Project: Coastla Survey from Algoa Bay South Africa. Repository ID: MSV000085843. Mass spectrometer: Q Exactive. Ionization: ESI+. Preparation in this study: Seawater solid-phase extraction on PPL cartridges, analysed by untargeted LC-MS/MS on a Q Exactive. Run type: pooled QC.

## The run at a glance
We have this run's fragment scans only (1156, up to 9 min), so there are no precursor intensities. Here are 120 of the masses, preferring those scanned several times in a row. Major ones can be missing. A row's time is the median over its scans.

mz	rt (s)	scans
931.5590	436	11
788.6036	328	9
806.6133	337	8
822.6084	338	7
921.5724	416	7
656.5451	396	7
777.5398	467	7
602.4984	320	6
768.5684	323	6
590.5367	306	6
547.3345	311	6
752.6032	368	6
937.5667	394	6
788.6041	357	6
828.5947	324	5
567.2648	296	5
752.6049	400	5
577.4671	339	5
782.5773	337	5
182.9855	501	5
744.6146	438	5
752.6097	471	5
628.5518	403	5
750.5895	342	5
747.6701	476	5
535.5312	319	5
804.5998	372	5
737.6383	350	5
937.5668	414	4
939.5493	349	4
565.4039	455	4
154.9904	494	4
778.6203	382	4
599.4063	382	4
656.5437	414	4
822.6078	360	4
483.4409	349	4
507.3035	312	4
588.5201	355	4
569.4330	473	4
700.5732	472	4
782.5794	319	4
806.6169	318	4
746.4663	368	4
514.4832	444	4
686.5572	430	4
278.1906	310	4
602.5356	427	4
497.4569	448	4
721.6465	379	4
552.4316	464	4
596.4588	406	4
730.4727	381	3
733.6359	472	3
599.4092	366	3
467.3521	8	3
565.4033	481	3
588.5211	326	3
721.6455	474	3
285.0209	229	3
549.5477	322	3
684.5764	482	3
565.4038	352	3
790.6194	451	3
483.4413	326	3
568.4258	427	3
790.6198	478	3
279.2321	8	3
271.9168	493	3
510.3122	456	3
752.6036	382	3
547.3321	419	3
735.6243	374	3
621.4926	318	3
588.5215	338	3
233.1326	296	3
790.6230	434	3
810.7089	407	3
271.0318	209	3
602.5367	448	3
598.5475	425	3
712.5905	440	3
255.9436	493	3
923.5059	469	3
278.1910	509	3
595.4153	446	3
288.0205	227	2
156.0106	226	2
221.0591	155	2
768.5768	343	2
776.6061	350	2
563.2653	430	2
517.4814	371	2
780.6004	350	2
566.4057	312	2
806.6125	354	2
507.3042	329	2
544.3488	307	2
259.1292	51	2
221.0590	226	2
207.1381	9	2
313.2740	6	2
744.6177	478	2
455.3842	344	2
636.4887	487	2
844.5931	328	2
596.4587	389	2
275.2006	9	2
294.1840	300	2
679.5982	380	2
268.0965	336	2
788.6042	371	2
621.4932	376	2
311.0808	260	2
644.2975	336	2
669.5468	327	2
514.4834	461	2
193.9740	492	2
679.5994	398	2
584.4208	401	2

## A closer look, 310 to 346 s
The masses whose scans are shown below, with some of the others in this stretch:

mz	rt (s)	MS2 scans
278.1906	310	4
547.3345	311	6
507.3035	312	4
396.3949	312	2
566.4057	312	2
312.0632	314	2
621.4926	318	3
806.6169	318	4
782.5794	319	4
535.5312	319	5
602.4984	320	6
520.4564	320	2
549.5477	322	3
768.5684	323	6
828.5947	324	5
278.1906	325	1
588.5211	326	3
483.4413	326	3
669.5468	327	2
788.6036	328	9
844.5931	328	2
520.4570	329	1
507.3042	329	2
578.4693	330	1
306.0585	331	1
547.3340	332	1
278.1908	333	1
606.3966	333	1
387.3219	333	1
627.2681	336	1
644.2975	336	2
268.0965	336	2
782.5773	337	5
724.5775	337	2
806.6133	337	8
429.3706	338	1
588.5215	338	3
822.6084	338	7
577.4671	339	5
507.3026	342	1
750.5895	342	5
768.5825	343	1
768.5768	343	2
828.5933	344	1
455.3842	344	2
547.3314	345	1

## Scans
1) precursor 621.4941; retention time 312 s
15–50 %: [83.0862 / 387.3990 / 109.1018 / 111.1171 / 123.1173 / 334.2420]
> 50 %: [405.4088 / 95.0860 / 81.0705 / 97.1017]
The ion is C34H69O9+. Estimated probability 0.99. Class: Fatty Acyls.
Assigned peaks:
- 81.0705 C6H9+
- 83.0862 C6H11+
- 95.0860 C7H11+
- 97.1017 C7H13+
- 109.1018 C8H13+
- 111.1171 C8H15+
- 123.1173 C9H15+

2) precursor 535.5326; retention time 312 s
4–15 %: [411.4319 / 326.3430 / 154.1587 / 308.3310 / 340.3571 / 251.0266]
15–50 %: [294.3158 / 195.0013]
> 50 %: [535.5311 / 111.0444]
Low-mass fragments fit 154.1587 C10H20N+, 111.0444 C6H7O2+.

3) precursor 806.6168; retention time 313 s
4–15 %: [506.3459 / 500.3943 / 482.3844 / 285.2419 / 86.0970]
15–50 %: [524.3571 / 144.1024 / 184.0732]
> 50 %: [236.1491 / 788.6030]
Low-mass fragments fit 144.1024 C7H14NO2+, 86.0970 C5H12N+.

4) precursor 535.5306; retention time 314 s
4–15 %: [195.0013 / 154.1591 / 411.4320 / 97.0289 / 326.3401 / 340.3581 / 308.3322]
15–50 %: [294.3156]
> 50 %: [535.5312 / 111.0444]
Low-mass fragments fit 154.1591 C10H20N+, 111.0444 C6H7O2+, 97.0289 C5H5O2+.

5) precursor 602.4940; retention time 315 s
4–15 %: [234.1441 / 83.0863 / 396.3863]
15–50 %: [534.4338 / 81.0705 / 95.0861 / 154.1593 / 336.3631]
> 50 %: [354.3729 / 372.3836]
Losses from the precursor: C5H8 to 534.4338. Low-mass fragments fit 154.1593 C10H20N+, 95.0861 C7H11+, 83.0863 C6H11+, 81.0705 C6H9+.

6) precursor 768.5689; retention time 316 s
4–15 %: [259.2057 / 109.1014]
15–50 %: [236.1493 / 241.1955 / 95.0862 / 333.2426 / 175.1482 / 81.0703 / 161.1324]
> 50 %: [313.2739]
Low-mass fragments fit 161.1324 C12H17+, 109.1014 C8H13+, 95.0862 C7H11+, 81.0703 C6H9+.

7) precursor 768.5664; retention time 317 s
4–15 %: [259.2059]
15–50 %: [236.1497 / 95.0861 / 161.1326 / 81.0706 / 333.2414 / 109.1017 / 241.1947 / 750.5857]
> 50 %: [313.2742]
Low-mass fragments fit 161.1326 C12H17+, 109.1017 C8H13+, 95.0861 C7H11+, 81.0706 C6H9+.

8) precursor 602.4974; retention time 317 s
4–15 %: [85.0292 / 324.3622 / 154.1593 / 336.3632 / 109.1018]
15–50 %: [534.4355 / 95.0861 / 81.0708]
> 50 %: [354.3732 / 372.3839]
Tentative composition C34H68NO7+. Estimated probability 0.67.
Assigned peaks:
- 81.0708 C6H9+
- 85.0292 C4H5O2+
- 95.0861 C7H11+
- 109.1018 C8H13+
- 154.1593 C10H20N+
- 324.3622 C22H46N+
- 336.3632 C23H46N+
- 354.3732 C23H48NO+
- 372.3839 C23H50NO2+
- 534.4355 C29H60NO7+ loss of C5H8

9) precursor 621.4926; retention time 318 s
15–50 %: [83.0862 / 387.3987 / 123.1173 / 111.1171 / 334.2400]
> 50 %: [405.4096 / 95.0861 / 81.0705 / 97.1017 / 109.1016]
The ion is C34H69O9+. Estimated probability 0.99. Class: Fatty Acyls.
Assigned peaks:
- 81.0705 C6H9+
- 83.0862 C6H11+
- 95.0861 C7H11+
- 97.1017 C7H13+
- 109.1016 C8H13+
- 111.1171 C8H15+
- 123.1173 C9H15+

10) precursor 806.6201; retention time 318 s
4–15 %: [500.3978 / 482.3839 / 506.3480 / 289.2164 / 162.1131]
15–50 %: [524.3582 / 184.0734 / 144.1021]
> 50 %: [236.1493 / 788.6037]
Low-mass fragments fit 162.1131 C7H16NO3+, 144.1021 C7H14NO2+.

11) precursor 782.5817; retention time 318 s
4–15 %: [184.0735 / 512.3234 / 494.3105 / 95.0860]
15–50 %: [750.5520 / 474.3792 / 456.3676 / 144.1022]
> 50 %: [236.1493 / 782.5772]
Low-mass fragments fit 144.1022 C7H14NO2+, 95.0860 C7H11+.

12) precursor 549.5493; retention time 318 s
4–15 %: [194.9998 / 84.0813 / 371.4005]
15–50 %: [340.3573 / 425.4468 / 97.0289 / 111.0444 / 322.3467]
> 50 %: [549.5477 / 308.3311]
Low-mass fragments fit 111.0444 C6H7O2+, 97.0289 C5H5O2+, 84.0813 C5H10N+. Commonly read as 84.0813 (lysine or pipecolate immonium), though other structures fit.

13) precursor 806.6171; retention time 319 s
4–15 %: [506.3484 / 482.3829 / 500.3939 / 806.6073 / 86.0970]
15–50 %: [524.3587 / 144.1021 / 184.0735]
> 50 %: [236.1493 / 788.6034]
Low-mass fragments fit 144.1021 C7H14NO2+, 86.0970 C5H12N+.

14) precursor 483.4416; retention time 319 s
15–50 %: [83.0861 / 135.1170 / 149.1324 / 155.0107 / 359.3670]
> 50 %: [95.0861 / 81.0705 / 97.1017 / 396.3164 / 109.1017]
C30H59O4+; most likely C30H58O4 as [M+H]+. No structure assigned. Estimated probability 0.86. Class: Glycerolipids.
Assigned peaks:
- 81.0705 C6H9+
- 83.0861 C6H11+
- 95.0861 C7H11+
- 97.1017 C7H13+
- 109.1017 C8H13+
- 135.1170 C10H15+
- 149.1324 C11H17+

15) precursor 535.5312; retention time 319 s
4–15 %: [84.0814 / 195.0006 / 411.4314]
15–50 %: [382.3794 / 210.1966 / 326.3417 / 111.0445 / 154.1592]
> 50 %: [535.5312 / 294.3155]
Tentative composition C33H67N4O+. Estimated probability 0.56.
Assigned peaks:
- 84.0814 C5H10N+
- 154.1592 C10H20N+
- 210.1966 C12H24N3+
- 294.3155 C20H40N+
- 326.3417 C21H44NO+
- 382.3794 C23H48N3O+ loss of C10H19N
- 411.4314 C26H55N2O+ loss of C7H12N2
- 535.5312 precursor

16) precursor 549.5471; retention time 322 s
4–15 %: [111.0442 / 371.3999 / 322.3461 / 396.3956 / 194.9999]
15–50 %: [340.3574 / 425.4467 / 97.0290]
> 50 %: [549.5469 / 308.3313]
Low-mass fragments fit 111.0442 C6H7O2+, 97.0290 C5H5O2+.

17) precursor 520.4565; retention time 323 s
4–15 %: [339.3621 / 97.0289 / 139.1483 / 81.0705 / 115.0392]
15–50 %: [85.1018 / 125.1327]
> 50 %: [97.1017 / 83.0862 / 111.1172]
C29H62NO6+; most likely C29H58O6 as [M+NH4]+. No structure assigned. Estimated probability 0.92.
Assigned peaks:
- 81.0705 C6H9+
- 83.0862 C6H11+
- 85.1018 C6H13+
- 97.0289 C5H5O2+
- 97.1017 C7H13+
- 111.1172 C8H15+
- 115.0392 C5H7O3+
- 125.1327 C9H17+
- 139.1483 C10H19+
- 339.3621 C23H47O+ loss of C6H15NO5

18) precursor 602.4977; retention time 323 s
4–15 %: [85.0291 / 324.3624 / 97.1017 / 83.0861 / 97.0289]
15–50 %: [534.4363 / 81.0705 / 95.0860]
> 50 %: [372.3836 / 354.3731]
Tentative composition C34H68NO7+. Estimated probability 0.67.
Assigned peaks:
- 81.0705 C6H9+
- 83.0861 C6H11+
- 85.0291 C4H5O2+
- 95.0860 C7H11+
- 97.0289 C5H5O2+
- 97.1017 C7H13+
- 324.3624 C22H46N+
- 354.3731 C23H48NO+
- 372.3836 C23H50NO2+
- 534.4363 C29H60NO7+ loss of C5H8

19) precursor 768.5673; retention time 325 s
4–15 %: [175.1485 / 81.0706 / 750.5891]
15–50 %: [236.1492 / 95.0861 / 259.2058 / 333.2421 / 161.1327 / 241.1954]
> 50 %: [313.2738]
Low-mass fragments fit 161.1327 C12H17+, 95.0861 C7H11+, 81.0706 C6H9+.

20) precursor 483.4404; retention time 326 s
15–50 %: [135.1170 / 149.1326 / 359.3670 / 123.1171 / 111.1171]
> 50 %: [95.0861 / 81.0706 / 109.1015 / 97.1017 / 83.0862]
C30H59O4+; most likely C30H58O4 as [M+H]+. No structure assigned. Estimated probability 0.87. Class: Glycerolipids.
Assigned peaks:
- 81.0706 C6H9+
- 83.0862 C6H11+
- 95.0861 C7H11+
- 97.1017 C7H13+
- 109.1015 C8H13+
- 111.1171 C8H15+
- 123.1171 C9H15+
- 135.1170 C10H15+
- 149.1326 C11H17+

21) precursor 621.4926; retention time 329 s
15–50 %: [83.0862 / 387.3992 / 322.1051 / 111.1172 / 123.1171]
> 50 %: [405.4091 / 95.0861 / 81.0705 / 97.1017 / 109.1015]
The ion is C34H69O9+. Estimated probability 0.99. Class: Fatty Acyls.
Assigned peaks:
- 81.0705 C6H9+
- 83.0862 C6H11+
- 95.0861 C7H11+
- 97.1017 C7H13+
- 109.1015 C8H13+
- 111.1172 C8H15+
- 123.1171 C9H15+

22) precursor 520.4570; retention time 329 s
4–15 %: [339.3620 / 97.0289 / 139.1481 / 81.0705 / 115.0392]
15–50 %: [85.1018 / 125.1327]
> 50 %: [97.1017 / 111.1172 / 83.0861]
C29H62NO6+; most likely C29H58O6 as [M+NH4]+. No structure assigned. Estimated probability 0.93.
Assigned peaks:
- 81.0705 C6H9+
- 83.0861 C6H11+
- 85.1018 C6H13+
- 97.0289 C5H5O2+
- 97.1017 C7H13+
- 111.1172 C8H15+
- 115.0392 C5H7O3+
- 125.1327 C9H17+
- 139.1481 C10H19+
- 339.3620 C23H47O+ loss of C6H15NO5

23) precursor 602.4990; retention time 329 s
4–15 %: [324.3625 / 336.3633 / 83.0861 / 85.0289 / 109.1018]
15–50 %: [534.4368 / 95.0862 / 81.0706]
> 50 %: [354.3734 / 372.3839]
Tentative composition C34H68NO7+. Estimated probability 0.67.
Assigned peaks:
- 81.0706 C6H9+
- 83.0861 C6H11+
- 85.0289 C4H5O2+
- 95.0862 C7H11+
- 109.1018 C8H13+
- 324.3625 C22H46N+
- 336.3633 C23H46N+
- 354.3734 C23H48NO+
- 372.3839 C23H50NO2+
- 534.4368 C29H60NO7+ loss of C5H8

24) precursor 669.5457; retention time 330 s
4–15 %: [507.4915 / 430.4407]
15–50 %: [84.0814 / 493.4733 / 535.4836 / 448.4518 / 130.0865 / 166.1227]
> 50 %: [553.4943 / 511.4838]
Losses from the precursor: C6H10O5 to 507.4915. Low-mass fragments fit 130.0865 C6H12NO2+, 84.0814 C5H10N+. Commonly read as 84.0814 (lysine or pipecolate immonium), though other structures fit.

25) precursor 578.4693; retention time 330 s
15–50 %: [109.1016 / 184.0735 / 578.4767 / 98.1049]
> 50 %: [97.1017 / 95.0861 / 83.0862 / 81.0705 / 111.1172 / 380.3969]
Low-mass fragments fit 111.1172 C8H15+, 109.1016 C8H13+, 97.1017 C7H13+, 95.0861 C7H11+, 83.0862 C6H11+, 81.0705 C6H9+.

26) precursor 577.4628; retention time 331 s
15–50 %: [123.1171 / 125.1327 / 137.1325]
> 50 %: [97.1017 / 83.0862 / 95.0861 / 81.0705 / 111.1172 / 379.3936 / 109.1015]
Low-mass fragments fit 137.1325 C10H17+, 125.1327 C9H17+, 123.1171 C9H15+, 111.1172 C8H15+, 109.1015 C8H13+, 97.1017 C7H13+, 95.0861 C7H11+, 83.0862 C6H11+, 81.0705 C6H9+.

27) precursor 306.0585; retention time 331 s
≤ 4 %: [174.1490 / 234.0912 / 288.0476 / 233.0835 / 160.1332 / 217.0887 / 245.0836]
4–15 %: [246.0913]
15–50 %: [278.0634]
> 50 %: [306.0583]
C18H12NO2S+; most likely C18H11NO2S as [M+H]+. No structure assigned. Estimated probability 0.75.
Assigned peaks:
- 217.0887 C16H11N+•
- 233.0835 C16H11NO+•
- 234.0912 C16H12NO+ loss of C2OS
- 245.0836 C17H11NO+•
- 246.0913 C17H12NO+ loss of COS
- 278.0634 C17H12NOS+ loss of CO
- 288.0476 C18H10NOS+ loss of H2O
- 306.0583 precursor

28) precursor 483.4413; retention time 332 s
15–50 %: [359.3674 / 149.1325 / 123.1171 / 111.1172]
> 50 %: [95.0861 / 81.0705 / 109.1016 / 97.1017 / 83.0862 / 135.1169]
C30H59O4+; most likely C30H58O4 as [M+H]+. No structure assigned. Estimated probability 0.87.
Assigned peaks:
- 81.0705 C6H9+
- 83.0862 C6H11+
- 95.0861 C7H11+
- 97.1017 C7H13+
- 109.1016 C8H13+
- 111.1172 C8H15+
- 123.1171 C9H15+
- 135.1169 C10H15+
- 149.1325 C11H17+

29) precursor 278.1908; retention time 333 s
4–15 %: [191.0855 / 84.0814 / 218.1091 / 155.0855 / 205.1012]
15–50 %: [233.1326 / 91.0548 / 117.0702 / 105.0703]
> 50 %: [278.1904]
[M+H]+, C20H23N, CN(C)CCC=C1c2ccccc2CCc2ccccc21, Amitriptyline [level 2]. Compound class: Dibenzocycloheptenes.
Assigned peaks:
- 84.0814 C5H10N+ loss of C15H14
- 91.0548 C7H7+ benzyl/tropylium
- 105.0703 C8H9+ loss of C12H15N
- 117.0702 C9H9+ loss of C11H15N
- 155.0855 C12H11+ loss of C8H13N
- 191.0855 C15H11+ loss of C5H13N
- 205.1012 C16H13+ loss of C4H11N
- 218.1091 C17H14+•
- 233.1326 C18H17+ loss of C2H7N
- 278.1904 precursor

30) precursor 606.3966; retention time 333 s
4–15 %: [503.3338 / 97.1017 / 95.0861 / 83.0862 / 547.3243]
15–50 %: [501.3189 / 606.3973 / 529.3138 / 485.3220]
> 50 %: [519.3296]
Low-mass fragments fit 97.1017 C7H13+, 95.0861 C7H11+, 83.0862 C6H11+.

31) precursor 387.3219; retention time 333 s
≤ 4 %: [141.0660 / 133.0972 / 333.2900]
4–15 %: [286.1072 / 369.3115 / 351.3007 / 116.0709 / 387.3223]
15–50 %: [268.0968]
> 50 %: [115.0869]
[M+H]+ of C21H42N2O4; a weak lead is 3-hydroxyhexadecanoyl ornithine, CCCCCCCCCCCCCC(O)CC(=O)NC(CCCN)C(=O)O or something close to it. Estimated probability 0.54. Class: Carboxylic acids and derivatives.
Assigned peaks:
- 115.0869 C5H11N2O+
- 116.0709 C5H10NO2+
- 351.3007 C21H39N2O2+ loss of 2 H2O
- 369.3115 C21H41N2O3+ loss of H2O
- 387.3223 precursor

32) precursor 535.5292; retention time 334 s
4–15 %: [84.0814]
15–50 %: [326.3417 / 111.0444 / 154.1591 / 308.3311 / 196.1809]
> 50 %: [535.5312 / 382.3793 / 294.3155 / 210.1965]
Low-mass fragments fit 154.1591 C10H20N+, 111.0444 C6H7O2+, 84.0814 C5H10N+. Commonly read as 84.0814 (lysine or pipecolate immonium), though other structures fit.

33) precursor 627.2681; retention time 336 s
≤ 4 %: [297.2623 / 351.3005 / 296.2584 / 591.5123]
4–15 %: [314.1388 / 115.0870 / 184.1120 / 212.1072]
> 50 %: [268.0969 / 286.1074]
The ion is C36H39N2O8+. Estimated probability 0.99. Class: Coumarins and derivatives.
Assigned peaks:
- 115.0870 C5H11N2O+
- 184.1120 C13H14N+
- 212.1072 C14H14NO+
- 268.0969 C16H14NO3+
- 286.1074 C16H16NO4+
- 314.1388 C18H20NO4+

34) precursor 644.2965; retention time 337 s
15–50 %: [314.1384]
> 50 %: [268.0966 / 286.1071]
The ion is C36H42N3O8+. Another ion of the same compound would help confirm this. Estimated probability 0.91.
Assigned peaks:
- 268.0966 C16H14NO3+
- 286.1071 C16H16NO4+
- 314.1384 C18H20NO4+

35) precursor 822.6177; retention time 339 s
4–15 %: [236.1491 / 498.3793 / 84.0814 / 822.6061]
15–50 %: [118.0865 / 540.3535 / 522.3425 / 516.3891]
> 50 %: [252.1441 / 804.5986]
Low-mass fragments fit 118.0865 C5H12NO2+, 84.0814 C5H10N+.

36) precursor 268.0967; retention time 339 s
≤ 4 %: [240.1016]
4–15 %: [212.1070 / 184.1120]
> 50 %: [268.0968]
The ion is C16H14NO3+. Estimated probability 1.00. Class: Coumarins and derivatives.
Assigned peaks:
- 184.1120 C13H14N+ loss of C3O3
- 212.1070 C14H14NO+ loss of C2O2
- 240.1016 C15H14NO2+ loss of CO
- 268.0968 precursor

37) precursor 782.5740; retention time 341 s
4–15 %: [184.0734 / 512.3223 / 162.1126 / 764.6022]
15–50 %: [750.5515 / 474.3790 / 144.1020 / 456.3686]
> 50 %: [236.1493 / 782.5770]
Losses from the precursor: CH4O to 750.5515. Low-mass fragments fit 162.1126 C7H16NO3+, 144.1020 C7H14NO2+.

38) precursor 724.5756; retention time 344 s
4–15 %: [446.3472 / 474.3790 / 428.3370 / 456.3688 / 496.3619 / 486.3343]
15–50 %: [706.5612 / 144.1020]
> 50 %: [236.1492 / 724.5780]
Formula candidates: C42H78NO8+, score 0.73. Top candidate: [M+H]+ of C42H77NO8. Under C42H78NO8+: assigned ions: 706.5612 C42H76NO7+, 496.3619 C28H50NO6+, 474.3790 C26H52NO6+, 456.3688 C26H50NO5+, 446.3472 C24H48NO6+, 428.3370 C24H46NO5+, 236.1492 C10H22NO5+, 144.1020 C7H14NO2+.

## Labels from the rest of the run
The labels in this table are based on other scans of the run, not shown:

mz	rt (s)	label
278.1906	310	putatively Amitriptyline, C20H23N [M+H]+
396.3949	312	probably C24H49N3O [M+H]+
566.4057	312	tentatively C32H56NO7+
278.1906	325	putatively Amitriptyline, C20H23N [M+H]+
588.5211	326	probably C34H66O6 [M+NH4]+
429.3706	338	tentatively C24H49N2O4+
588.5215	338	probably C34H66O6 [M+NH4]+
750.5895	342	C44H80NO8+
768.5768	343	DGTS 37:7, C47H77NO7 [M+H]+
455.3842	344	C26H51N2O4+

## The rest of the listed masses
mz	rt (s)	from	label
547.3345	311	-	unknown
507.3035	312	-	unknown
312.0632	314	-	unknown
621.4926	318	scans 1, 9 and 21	C34H69O9+
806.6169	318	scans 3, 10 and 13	unknown
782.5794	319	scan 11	unknown
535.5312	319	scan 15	tentatively C33H67N4O+
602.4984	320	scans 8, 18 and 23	tentatively C34H68NO7+
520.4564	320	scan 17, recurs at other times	probably C29H58O6 [M+NH4]+ (perhaps background, or a peak's tail)
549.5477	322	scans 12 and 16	unknown
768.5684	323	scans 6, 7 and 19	unknown
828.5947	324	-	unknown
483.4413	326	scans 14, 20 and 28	probably C30H58O4 [M+H]+
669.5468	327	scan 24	unknown
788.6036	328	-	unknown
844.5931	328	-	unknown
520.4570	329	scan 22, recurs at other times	probably C29H58O6 [M+NH4]+ (perhaps background, or a peak's tail)
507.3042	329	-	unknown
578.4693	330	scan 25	unknown
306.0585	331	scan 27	probably C18H11NO2S [M+H]+
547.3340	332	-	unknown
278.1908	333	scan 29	putatively Amitriptyline, C20H23N [M+H]+
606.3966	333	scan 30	unknown
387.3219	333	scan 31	tentatively 3-hydroxyhexadecanoyl ornithine or an isomer, C21H42N2O4 [M+H]+
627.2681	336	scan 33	C36H39N2O8+
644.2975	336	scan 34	probably C36H42N3O8+
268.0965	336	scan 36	C16H14NO3+
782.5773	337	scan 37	unknown
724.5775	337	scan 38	unknown
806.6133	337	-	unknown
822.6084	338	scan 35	unknown
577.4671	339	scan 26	unknown
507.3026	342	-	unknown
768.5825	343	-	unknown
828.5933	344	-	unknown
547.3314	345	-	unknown